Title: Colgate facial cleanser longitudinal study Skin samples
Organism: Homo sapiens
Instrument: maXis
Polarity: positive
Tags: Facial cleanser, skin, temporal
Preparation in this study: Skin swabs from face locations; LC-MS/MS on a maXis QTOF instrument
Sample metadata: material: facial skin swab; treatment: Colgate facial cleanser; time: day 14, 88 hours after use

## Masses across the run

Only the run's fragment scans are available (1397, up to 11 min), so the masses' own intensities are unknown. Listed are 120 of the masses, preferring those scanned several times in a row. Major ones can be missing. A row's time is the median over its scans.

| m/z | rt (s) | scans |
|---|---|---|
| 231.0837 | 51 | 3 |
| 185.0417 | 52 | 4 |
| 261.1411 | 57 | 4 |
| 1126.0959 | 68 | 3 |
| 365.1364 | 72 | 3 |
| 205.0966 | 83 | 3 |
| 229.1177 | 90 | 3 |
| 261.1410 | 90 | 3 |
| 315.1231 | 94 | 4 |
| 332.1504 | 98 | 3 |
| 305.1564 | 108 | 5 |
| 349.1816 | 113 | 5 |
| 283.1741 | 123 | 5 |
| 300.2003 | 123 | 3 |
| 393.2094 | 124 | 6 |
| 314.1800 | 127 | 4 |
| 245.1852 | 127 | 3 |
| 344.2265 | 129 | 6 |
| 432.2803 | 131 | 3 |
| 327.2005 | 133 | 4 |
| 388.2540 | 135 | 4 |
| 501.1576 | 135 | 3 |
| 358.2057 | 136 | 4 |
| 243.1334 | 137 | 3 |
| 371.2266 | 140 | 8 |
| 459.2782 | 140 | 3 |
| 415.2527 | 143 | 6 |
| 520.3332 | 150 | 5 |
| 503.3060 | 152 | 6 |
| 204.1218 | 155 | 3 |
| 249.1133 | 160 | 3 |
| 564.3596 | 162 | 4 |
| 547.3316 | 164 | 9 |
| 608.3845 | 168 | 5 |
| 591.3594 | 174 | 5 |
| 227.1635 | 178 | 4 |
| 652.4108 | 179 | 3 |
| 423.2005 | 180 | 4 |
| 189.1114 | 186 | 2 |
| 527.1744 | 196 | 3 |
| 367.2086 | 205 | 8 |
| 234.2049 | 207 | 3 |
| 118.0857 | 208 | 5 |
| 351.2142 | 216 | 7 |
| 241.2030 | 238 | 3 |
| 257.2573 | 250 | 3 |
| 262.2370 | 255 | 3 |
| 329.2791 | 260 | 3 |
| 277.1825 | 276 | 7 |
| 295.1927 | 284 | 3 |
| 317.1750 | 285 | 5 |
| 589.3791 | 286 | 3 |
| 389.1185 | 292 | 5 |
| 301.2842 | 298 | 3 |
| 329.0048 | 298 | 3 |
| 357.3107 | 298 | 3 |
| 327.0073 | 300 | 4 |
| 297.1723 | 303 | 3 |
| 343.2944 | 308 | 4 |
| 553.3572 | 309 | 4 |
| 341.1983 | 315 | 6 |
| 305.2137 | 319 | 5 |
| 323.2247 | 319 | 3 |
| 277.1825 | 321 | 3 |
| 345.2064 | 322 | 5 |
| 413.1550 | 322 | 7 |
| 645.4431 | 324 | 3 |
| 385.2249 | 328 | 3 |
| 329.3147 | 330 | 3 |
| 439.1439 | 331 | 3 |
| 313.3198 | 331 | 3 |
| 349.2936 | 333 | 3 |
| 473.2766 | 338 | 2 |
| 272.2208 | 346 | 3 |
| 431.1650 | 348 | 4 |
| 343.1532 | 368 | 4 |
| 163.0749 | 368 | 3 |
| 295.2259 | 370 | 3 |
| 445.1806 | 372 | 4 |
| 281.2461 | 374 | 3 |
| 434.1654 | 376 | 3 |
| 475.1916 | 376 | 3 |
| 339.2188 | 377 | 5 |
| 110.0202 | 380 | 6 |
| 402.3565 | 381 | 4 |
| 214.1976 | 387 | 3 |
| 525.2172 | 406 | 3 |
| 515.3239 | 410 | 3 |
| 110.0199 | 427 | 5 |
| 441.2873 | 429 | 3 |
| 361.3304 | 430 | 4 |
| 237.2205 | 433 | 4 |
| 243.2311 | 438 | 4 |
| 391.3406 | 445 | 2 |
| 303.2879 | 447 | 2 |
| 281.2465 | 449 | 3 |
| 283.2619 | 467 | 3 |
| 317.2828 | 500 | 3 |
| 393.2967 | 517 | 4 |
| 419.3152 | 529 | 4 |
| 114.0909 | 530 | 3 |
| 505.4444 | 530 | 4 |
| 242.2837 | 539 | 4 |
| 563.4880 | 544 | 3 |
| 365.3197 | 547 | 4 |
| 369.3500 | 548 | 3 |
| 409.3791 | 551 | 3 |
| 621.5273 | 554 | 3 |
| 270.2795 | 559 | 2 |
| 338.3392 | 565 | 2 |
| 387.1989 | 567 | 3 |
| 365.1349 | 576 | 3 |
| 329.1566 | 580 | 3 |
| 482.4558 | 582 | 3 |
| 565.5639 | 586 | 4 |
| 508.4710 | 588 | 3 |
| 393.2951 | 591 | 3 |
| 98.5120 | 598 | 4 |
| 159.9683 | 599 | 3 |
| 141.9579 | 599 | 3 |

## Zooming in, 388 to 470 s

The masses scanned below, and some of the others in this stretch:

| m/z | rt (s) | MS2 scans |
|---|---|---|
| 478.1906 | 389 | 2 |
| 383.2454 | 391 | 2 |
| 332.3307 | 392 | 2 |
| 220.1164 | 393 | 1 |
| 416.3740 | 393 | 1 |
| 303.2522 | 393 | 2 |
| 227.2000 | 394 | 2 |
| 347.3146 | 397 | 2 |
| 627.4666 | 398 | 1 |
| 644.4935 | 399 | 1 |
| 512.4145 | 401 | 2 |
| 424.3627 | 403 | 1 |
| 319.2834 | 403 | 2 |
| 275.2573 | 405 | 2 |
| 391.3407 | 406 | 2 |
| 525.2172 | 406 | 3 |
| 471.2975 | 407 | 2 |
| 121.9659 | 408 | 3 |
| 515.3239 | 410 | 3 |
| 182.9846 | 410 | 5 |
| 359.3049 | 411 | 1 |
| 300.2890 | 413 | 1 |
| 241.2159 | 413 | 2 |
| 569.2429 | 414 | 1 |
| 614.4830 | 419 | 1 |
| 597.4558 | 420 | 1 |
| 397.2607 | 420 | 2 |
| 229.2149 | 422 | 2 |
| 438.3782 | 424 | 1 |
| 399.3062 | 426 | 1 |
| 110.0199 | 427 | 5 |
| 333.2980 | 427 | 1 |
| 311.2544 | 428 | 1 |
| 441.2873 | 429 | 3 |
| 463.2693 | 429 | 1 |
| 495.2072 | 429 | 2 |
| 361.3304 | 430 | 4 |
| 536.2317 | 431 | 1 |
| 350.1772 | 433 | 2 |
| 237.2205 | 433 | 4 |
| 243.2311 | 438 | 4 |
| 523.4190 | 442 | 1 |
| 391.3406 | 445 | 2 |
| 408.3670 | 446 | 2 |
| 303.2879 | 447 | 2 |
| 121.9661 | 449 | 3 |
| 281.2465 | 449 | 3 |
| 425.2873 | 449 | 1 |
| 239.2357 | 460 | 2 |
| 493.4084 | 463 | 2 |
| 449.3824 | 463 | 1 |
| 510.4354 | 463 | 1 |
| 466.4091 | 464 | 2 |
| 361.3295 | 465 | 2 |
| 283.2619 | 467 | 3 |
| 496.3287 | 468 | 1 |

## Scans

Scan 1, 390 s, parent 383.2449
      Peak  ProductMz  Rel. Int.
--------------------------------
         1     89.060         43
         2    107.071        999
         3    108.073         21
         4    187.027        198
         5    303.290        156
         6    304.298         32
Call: [M+H]+ of C18H38O6S; probably 2-(2-tetradecoxyethoxy)ethyl hydrogen sulfate, CCCCCCCCCCCCCCOCCOCCOS(=O)(=O)O or a near isomer. Estimated probability 0.75. Class: Organic sulfuric acids and derivatives.
Assigned peaks:
- 89.060 C4H9O2+
- 107.071 C4H11O3+
- 187.027 C4H11O6S+
- 303.290 C18H39O3+

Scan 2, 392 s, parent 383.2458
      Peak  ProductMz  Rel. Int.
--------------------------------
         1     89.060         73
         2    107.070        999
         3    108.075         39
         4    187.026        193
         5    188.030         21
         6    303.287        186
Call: [M+H]+ of C18H38O6S; probably 2-(2-tetradecoxyethoxy)ethyl hydrogen sulfate, CCCCCCCCCCCCCCOCCOCCOS(=O)(=O)O or a near isomer. Estimated probability 0.75. Class: Organic sulfuric acids and derivatives.
Assigned peaks:
- 89.060 C4H9O2+
- 107.070 C4H11O3+
- 187.026 C4H11O6S+
- 303.287 C18H39O3+

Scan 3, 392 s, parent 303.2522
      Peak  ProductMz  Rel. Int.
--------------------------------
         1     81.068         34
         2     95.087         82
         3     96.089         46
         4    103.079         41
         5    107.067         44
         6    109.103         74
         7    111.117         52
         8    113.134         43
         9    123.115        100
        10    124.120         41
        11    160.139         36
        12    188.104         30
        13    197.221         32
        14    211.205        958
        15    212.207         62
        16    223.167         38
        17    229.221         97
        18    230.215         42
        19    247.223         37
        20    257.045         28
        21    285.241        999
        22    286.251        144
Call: Tentatively the lipid MG 14:0 (C17H34O4, [M+H]+). This scan alone may not settle the call. Estimated probability 0.53.
Assigned peaks:
- 111.117 C8H15+
- 123.115 C9H15+
- 211.205 C14H27O+
- 285.241 C17H33O3+

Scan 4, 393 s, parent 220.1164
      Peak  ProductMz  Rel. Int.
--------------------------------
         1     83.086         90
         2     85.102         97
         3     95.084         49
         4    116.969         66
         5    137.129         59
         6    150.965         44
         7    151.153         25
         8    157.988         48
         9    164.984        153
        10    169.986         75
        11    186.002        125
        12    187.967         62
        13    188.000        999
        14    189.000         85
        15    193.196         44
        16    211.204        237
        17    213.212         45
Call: Fragments with one fitting formula: 83.086 C6H11+.

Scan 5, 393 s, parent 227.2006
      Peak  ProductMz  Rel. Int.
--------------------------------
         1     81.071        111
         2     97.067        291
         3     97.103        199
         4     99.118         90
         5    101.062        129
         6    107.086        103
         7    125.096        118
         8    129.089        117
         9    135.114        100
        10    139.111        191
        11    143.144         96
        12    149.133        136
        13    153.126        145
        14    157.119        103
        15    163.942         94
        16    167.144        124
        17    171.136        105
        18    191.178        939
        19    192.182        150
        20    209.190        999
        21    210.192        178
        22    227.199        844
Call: Ion C14H27O2+, likely [M+H]+ of C14H26O2; structure open. This scan alone may not settle the call. Estimated probability 0.89.
Assigned peaks:
- 99.118 C7H15+
- 107.086 C8H11+
- 125.096 C8H13O+
- 139.111 C9H15O+
- 149.133 C11H17+
- 191.178 C14H23+
- 209.190 C14H25O+
- 227.199 C14H27O2+ precursor

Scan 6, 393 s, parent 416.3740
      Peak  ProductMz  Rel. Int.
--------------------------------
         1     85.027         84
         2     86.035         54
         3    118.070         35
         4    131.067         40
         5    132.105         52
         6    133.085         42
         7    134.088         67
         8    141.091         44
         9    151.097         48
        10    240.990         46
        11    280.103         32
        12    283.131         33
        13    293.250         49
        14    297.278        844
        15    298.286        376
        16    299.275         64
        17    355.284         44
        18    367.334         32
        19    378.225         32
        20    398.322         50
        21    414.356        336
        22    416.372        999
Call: Tentative composition C24H50NO4+. This scan alone may not settle the call. Estimated probability 0.72.
Assigned peaks:
- 85.027 C4H5O2+
- 141.091 C8H13O2+
- 151.097 C6H15O4+
- 297.278 C19H37O2+
- 299.275 C22H35+
- 416.372 C24H50NO4+ precursor

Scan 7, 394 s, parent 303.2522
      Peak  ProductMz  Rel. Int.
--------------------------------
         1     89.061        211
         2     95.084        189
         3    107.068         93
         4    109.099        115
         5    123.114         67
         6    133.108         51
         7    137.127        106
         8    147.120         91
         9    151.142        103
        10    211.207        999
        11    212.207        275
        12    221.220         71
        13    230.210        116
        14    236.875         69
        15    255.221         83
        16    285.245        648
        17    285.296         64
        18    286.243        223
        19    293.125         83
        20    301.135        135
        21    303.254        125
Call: Composition C17H35O4+; not identified further. This scan alone may not settle the call.

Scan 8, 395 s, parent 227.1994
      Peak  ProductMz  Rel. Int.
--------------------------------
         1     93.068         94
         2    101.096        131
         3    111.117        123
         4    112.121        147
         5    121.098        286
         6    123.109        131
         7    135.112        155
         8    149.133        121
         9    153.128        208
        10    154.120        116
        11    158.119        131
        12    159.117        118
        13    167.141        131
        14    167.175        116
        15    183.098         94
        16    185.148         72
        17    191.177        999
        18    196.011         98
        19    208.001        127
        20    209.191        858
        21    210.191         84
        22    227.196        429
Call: Ion C14H27O2+, likely [M+H]+ of C14H26O2; structure open.

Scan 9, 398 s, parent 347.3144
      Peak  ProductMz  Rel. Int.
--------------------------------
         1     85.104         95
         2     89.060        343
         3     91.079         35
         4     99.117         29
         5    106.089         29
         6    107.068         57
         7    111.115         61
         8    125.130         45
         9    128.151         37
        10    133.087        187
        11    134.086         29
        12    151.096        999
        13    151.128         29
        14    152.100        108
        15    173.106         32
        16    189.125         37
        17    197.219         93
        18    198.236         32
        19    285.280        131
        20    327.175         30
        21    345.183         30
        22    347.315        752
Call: Tentatively 2-[2-(2-tetradecoxyethoxy)ethoxy]ethanol, CCCCCCCCCCCCCCOCCOCCOCCO or a related isomer (C20H42O4, [M+H]+). Estimated probability 0.58. Class: Organooxygen compounds. This scan alone may not settle the call.
Assigned peaks:
- 151.096 C6H15O4+
- 285.280 C18H37O2+
- 347.315 C20H43O4+ precursor

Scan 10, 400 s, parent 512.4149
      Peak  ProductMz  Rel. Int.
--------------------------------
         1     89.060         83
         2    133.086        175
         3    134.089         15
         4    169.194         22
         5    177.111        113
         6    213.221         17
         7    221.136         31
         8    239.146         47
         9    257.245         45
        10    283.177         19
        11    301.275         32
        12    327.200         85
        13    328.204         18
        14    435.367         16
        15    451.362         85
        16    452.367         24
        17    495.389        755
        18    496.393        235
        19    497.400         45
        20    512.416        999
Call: Tentatively Dodecylheptaglycol, CCCCCCCCCCCCOCCOCCOCCOCCOCCOCCOCCO or a related isomer (C26H54O8, [M+NH4]+). Estimated probability 0.69. Class: Organooxygen compounds.
Assigned peaks:
- 89.060 C4H9O2+
- 133.086 C6H13O3+
- 177.111 C8H17O4+
- 221.136 C10H21O5+
- 257.245 C16H33O2+
- 327.200 C14H31O8+
- 451.362 C24H51O7+
- 495.389 C26H55O8+

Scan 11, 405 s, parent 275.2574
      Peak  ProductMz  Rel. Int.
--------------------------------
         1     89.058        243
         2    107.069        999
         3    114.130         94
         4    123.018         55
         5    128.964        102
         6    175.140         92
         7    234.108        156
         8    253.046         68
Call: Composition C16H35O3+; not identified further. This scan alone may not settle the call. Much of the strong signal is not assigned to this ion.

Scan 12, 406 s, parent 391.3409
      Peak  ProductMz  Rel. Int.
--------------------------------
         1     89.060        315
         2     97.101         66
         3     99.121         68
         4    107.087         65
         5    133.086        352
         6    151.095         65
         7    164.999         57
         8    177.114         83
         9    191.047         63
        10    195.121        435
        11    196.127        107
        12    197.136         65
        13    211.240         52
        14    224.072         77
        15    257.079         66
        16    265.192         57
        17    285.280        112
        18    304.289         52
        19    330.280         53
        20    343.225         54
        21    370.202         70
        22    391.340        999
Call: Ion C22H47O5+, likely [M+H]+ of C22H46O5; structure open. Estimated probability 0.75.
Assigned peaks:
- 97.101 C7H13+
- 195.121 C8H19O5+
- 211.240 C15H31+
- 285.280 C18H37O2+
- 391.340 C22H47O5+ precursor
Structure candidates for C22H46O5 [M+H]+, most likely first:
- 2-[2-[2-(2-tetradecoxyethoxy)ethoxy]ethoxy]ethanol, CCCCCCCCCCCCCCOCCOCCOCCOCCO 38%
- 2-[2-[2-(2-tetradecan-6-yloxyethoxy)ethoxy]ethoxy]ethanol, CCCCCCCCC(CCCCC)OCCOCCOCCOCCO 5%
- 2-[2-[2-(2-tetradecan-7-yloxyethoxy)ethoxy]ethoxy]ethanol, CCCCCCCC(CCCCCC)OCCOCCOCCOCCO 3%
- not listed 54%

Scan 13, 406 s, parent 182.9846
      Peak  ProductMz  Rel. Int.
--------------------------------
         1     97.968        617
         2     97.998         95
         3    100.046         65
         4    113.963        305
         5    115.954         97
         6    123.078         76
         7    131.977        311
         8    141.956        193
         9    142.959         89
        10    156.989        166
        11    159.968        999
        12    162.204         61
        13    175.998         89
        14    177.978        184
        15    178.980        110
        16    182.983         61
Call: Reads as inorganic or metal-containing ion. Estimated probability 0.80.

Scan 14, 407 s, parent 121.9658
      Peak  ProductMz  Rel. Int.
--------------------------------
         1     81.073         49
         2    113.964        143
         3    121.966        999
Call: Reads as inorganic or metal-containing ion. This scan alone may not settle the call. Estimated probability 0.69.

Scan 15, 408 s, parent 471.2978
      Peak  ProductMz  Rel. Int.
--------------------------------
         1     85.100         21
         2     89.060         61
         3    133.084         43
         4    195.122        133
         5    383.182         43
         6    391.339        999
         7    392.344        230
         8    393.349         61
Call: Tentative composition C22H47O8S+. This ion alone may not settle the call. Estimated probability 0.71.
Assigned peaks:
- 89.060 C4H9O2+
- 195.122 C8H19O5+
- 391.339 C22H47O5+

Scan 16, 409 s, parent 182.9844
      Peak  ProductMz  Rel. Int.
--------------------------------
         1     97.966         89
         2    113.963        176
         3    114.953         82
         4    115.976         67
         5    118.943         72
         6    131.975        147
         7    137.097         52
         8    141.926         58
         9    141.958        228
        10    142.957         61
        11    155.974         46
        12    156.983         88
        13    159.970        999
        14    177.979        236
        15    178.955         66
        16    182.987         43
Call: Reads as inorganic or metal-containing ion. Estimated probability 0.80.

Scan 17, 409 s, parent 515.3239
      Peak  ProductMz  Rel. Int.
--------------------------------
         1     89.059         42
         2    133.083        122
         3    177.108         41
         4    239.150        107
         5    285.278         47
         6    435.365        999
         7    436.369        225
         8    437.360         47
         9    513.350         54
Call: Tentative composition C24H51O9S+. This scan alone may not settle the call. Estimated probability 0.72.
Assigned peaks:
- 89.059 C4H9O2+
- 239.150 C10H23O6+
- 285.278 C18H37O2+
- 435.365 C24H51O6+
Structure candidates for C24H50O9S [M+H]+, most likely first:
- CCCCCCCCCCCCCCOCCOCCOCCOCCOCCOS(=O)(=O)O 24%
- not listed 76%

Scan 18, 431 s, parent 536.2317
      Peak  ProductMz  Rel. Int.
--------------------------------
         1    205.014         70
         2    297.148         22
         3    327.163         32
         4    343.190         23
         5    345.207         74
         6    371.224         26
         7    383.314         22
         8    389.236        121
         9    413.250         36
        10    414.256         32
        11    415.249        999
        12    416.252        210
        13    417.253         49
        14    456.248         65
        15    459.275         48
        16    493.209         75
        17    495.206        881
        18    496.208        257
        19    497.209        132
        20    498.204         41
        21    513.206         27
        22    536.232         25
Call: Ranked ion formulas (unconfirmed): C27H38NO8S+ 0.12.

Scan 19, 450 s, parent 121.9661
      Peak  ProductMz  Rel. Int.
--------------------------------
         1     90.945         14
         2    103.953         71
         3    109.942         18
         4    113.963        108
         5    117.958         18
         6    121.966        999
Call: Reads as inorganic or metal-containing ion. Estimated probability 0.80.

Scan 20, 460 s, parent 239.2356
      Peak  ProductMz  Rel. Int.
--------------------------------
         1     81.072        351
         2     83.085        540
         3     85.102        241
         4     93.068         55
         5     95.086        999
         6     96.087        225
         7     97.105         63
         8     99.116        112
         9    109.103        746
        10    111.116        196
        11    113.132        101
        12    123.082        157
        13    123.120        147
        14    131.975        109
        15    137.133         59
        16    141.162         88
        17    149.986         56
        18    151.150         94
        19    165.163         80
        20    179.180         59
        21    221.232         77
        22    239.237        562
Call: Composition C16H31O+; not identified further. This scan alone may not settle the call.

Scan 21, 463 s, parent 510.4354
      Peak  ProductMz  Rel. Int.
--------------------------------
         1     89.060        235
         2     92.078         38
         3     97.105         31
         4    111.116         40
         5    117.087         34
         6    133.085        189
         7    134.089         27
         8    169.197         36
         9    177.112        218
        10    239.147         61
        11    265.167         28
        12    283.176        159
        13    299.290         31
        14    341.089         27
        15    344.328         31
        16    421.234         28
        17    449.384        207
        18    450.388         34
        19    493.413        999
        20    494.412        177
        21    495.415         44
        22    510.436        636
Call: Tentatively CCCCCCCCCCCCCCCOCCOCCOCCOCCOCCOCCO or a related isomer (C27H56O7, [M+NH4]+). Estimated probability 0.60. Class: Organooxygen compounds.
Assigned peaks:
- 111.116 C8H15+
- 239.147 C10H23O6+
- 283.176 C12H27O7+
- 449.384 C25H53O6+
- 493.413 C27H57O7+
- 510.436 C27H60NO7+ precursor

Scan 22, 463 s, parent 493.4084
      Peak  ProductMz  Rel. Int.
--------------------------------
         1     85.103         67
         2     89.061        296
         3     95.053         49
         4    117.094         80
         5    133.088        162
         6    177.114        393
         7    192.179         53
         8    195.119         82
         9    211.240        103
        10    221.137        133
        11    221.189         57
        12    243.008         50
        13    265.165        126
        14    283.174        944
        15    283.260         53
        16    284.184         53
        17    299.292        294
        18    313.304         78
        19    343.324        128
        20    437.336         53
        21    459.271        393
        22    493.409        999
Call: Comes out with scan 21, and together they fit one molecule, C27H56O7, as [M+NH4]+ there and [M+H]+ here. So this ion is probably C27H57O7+.
Assigned peaks:
- 221.189 C15H25O+
- 265.165 C12H25O6+
- 283.174 C12H27O7+
- 299.292 C19H39O2+
- 493.409 C27H57O7+ precursor
Structure candidates for C27H56O7 [M+H]+, most likely first:
- CCCCCCCCCCCCCCCOCCOCCOCCOCCOCCOCCO 13%
- not listed 87%

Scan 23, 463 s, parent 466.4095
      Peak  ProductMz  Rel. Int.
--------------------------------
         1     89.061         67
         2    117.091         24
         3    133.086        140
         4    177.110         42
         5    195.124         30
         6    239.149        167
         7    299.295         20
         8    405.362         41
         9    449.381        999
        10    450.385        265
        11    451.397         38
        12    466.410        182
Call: Tentatively CCCCCCCCCCCCCCCOCCOCCOCCOCCOCCO or a related isomer (C25H52O6, [M+NH4]+). Estimated probability 0.58. Class: Organooxygen compounds.
Assigned peaks:
- 239.149 C10H23O6+
- 449.381 C25H53O6+
- 466.410 C25H56NO6+ precursor

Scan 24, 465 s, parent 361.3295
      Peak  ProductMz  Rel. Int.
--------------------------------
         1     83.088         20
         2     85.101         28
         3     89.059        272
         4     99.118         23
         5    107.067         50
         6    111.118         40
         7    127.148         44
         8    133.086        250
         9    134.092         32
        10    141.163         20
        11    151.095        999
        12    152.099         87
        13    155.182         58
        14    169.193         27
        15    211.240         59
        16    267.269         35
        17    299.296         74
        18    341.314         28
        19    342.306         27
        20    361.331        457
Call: Tentatively 2-[2-(2-pentadecoxyethoxy)ethoxy]ethanol, CCCCCCCCCCCCCCCOCCOCCOCCO or a related isomer (C21H44O4, [M+H]+). Estimated probability 0.67. Class: Organooxygen compounds.
Assigned peaks:
- 111.118 C8H15+
- 127.148 C9H19+
- 151.095 C6H15O4+
- 211.240 C15H31+
- 299.296 C19H39O2+
- 361.331 C21H45O4+ precursor

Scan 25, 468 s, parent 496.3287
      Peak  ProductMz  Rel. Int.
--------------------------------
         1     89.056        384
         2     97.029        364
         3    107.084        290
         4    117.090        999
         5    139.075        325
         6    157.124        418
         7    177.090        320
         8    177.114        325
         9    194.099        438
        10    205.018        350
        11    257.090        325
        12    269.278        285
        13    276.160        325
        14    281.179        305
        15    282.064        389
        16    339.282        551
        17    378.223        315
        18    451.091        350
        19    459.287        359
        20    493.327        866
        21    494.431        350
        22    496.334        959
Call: Fragments with one fitting formula: 97.029 C5H5O2+.

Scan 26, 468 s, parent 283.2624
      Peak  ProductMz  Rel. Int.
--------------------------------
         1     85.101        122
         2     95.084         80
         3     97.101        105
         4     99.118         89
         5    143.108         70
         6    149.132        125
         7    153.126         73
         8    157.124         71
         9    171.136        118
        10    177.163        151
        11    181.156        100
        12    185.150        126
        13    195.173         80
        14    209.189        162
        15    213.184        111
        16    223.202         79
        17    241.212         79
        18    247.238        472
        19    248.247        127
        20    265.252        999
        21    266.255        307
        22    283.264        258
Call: Composition C18H35O2+; not identified further. This scan alone may not settle the call. Estimated probability 0.97.
Assigned peaks:
- 85.101 C6H13+
- 97.101 C7H13+
- 99.118 C7H15+
- 149.132 C11H17+
- 153.126 C10H17O+
- 195.173 C13H23O+
- 209.189 C14H25O+
- 213.184 C13H25O2+
- 265.252 C18H33O+
- 283.264 C18H35O2+ precursor

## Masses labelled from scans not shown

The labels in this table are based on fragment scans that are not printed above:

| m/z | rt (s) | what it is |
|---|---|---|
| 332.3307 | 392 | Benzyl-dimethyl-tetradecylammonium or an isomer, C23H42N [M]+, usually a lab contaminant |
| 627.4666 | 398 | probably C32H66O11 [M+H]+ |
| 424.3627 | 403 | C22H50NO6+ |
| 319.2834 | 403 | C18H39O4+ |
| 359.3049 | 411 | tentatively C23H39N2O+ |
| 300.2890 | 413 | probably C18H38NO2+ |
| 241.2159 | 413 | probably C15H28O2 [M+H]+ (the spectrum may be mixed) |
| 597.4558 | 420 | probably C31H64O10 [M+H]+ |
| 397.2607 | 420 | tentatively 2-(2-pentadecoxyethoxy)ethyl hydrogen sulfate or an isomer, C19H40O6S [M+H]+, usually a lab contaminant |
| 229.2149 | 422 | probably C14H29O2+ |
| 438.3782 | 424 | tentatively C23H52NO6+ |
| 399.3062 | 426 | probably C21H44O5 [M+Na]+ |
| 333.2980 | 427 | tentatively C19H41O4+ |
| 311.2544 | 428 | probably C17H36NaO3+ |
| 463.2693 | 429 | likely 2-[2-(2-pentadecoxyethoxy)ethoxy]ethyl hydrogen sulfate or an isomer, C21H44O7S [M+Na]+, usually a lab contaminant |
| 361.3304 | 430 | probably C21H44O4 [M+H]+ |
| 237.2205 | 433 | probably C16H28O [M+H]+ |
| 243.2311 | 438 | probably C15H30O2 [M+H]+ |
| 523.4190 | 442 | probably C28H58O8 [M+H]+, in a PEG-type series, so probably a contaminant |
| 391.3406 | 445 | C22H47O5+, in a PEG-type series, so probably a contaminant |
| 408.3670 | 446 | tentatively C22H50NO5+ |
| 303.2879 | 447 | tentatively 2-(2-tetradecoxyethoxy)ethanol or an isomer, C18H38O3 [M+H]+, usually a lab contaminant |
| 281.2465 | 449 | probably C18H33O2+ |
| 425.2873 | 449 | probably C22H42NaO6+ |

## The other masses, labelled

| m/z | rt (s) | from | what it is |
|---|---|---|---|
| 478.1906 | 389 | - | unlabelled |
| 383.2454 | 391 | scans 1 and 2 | likely 2-(2-tetradecoxyethoxy)ethyl hydrogen sulfate or an isomer, C18H38O6S [M+H]+, usually a lab contaminant |
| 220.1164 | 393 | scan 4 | unlabelled |
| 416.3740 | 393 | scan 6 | tentatively C24H50NO4+ |
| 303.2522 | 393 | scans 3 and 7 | tentatively MG 14:0, C17H34O4 [M+H]+ |
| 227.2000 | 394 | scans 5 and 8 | probably C14H26O2 [M+H]+ |
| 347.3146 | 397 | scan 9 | tentatively 2-[2-(2-tetradecoxyethoxy)ethoxy]ethanol or an isomer, C20H42O4 [M+H]+, usually a lab contaminant |
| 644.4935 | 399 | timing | probably [M+NH4]+ of the molecule that gives 627.4666 (C32H66O11) |
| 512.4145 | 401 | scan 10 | tentatively Dodecylheptaglycol or an isomer, C26H54O8 [M+NH4]+, usually a lab contaminant |
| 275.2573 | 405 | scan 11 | probably C16H35O3+ (the spectrum may be mixed) |
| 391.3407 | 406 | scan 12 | probably C22H46O5 [M+H]+ |
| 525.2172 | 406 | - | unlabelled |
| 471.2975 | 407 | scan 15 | tentatively C22H47O8S+ |
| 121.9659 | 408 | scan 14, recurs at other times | probably an inorganic or metal-containing ion (perhaps background, or a peak's tail) |
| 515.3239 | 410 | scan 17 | tentatively C24H51O9S+ |
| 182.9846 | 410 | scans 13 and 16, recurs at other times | probably an inorganic or metal-containing ion (perhaps background, or a peak's tail) |
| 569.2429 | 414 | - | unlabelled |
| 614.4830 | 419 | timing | probably [M+NH4]+ of the molecule that gives 597.4558 (C31H64O10) |
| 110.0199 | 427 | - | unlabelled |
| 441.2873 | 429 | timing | probably [M+H]+ of the molecule that gives 463.2693 (C21H44O7S), usually a lab contaminant |
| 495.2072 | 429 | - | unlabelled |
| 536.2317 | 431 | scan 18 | unlabelled |
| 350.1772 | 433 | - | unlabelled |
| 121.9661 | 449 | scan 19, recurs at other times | probably an inorganic or metal-containing ion (perhaps background, or a peak's tail) |
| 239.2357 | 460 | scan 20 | probably C16H31O+ |
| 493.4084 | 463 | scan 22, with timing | probably [M+H]+ of the molecule that gives 510.4354 (tentatively CCCCCCCCCCCCCCCOCCOCCOCCOCCOCCOCCO or an isomer), usually a lab contaminant |
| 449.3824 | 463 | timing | probably [M+H]+ of the molecule that gives 466.4091 (tentatively CCCCCCCCCCCCCCCOCCOCCOCCOCCOCCO or an isomer), usually a lab contaminant |
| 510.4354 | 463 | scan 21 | tentatively CCCCCCCCCCCCCCCOCCOCCOCCOCCOCCOCCO or an isomer, C27H56O7 [M+NH4]+, usually a lab contaminant |
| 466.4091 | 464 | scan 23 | tentatively CCCCCCCCCCCCCCCOCCOCCOCCOCCOCCO or an isomer, C25H52O6 [M+NH4]+, usually a lab contaminant |
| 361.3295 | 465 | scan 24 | tentatively 2-[2-(2-pentadecoxyethoxy)ethoxy]ethanol or an isomer, C21H44O4 [M+H]+, usually a lab contaminant |
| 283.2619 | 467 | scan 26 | probably C18H35O2+ |
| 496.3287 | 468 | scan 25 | unlabelled |

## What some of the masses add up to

- At 398 s, 2 masses probably come from one molecule, C32H66O11: 627.4666 [M+H]+ and 644.4935 [M+NH4]+.
- At 420 s, 2 masses probably come from one molecule, C31H64O10: 597.4558 [M+H]+ and 614.4830 [M+NH4]+.
- At 429 s, 2 masses probably come from one molecule, likely 2-[2-(2-pentadecoxyethoxy)ethoxy]ethyl hydrogen sulfate or an isomer (C21H44O7S), usually a lab contaminant: 463.2693 [M+Na]+ and 441.2873 [M+H]+.
- At 463 s, 2 masses probably come from one molecule, tentatively CCCCCCCCCCCCCCCOCCOCCOCCOCCOCCOCCO or an isomer (C27H56O7), usually a lab contaminant: 510.4354 [M+NH4]+ and 493.4084 [M+H]+.
- At 464 s, 2 masses probably come from one molecule, tentatively CCCCCCCCCCCCCCCOCCOCCOCCOCCOCCO or an isomer (C25H52O6), usually a lab contaminant: 466.4091 [M+NH4]+ and 449.3824 [M+H]+.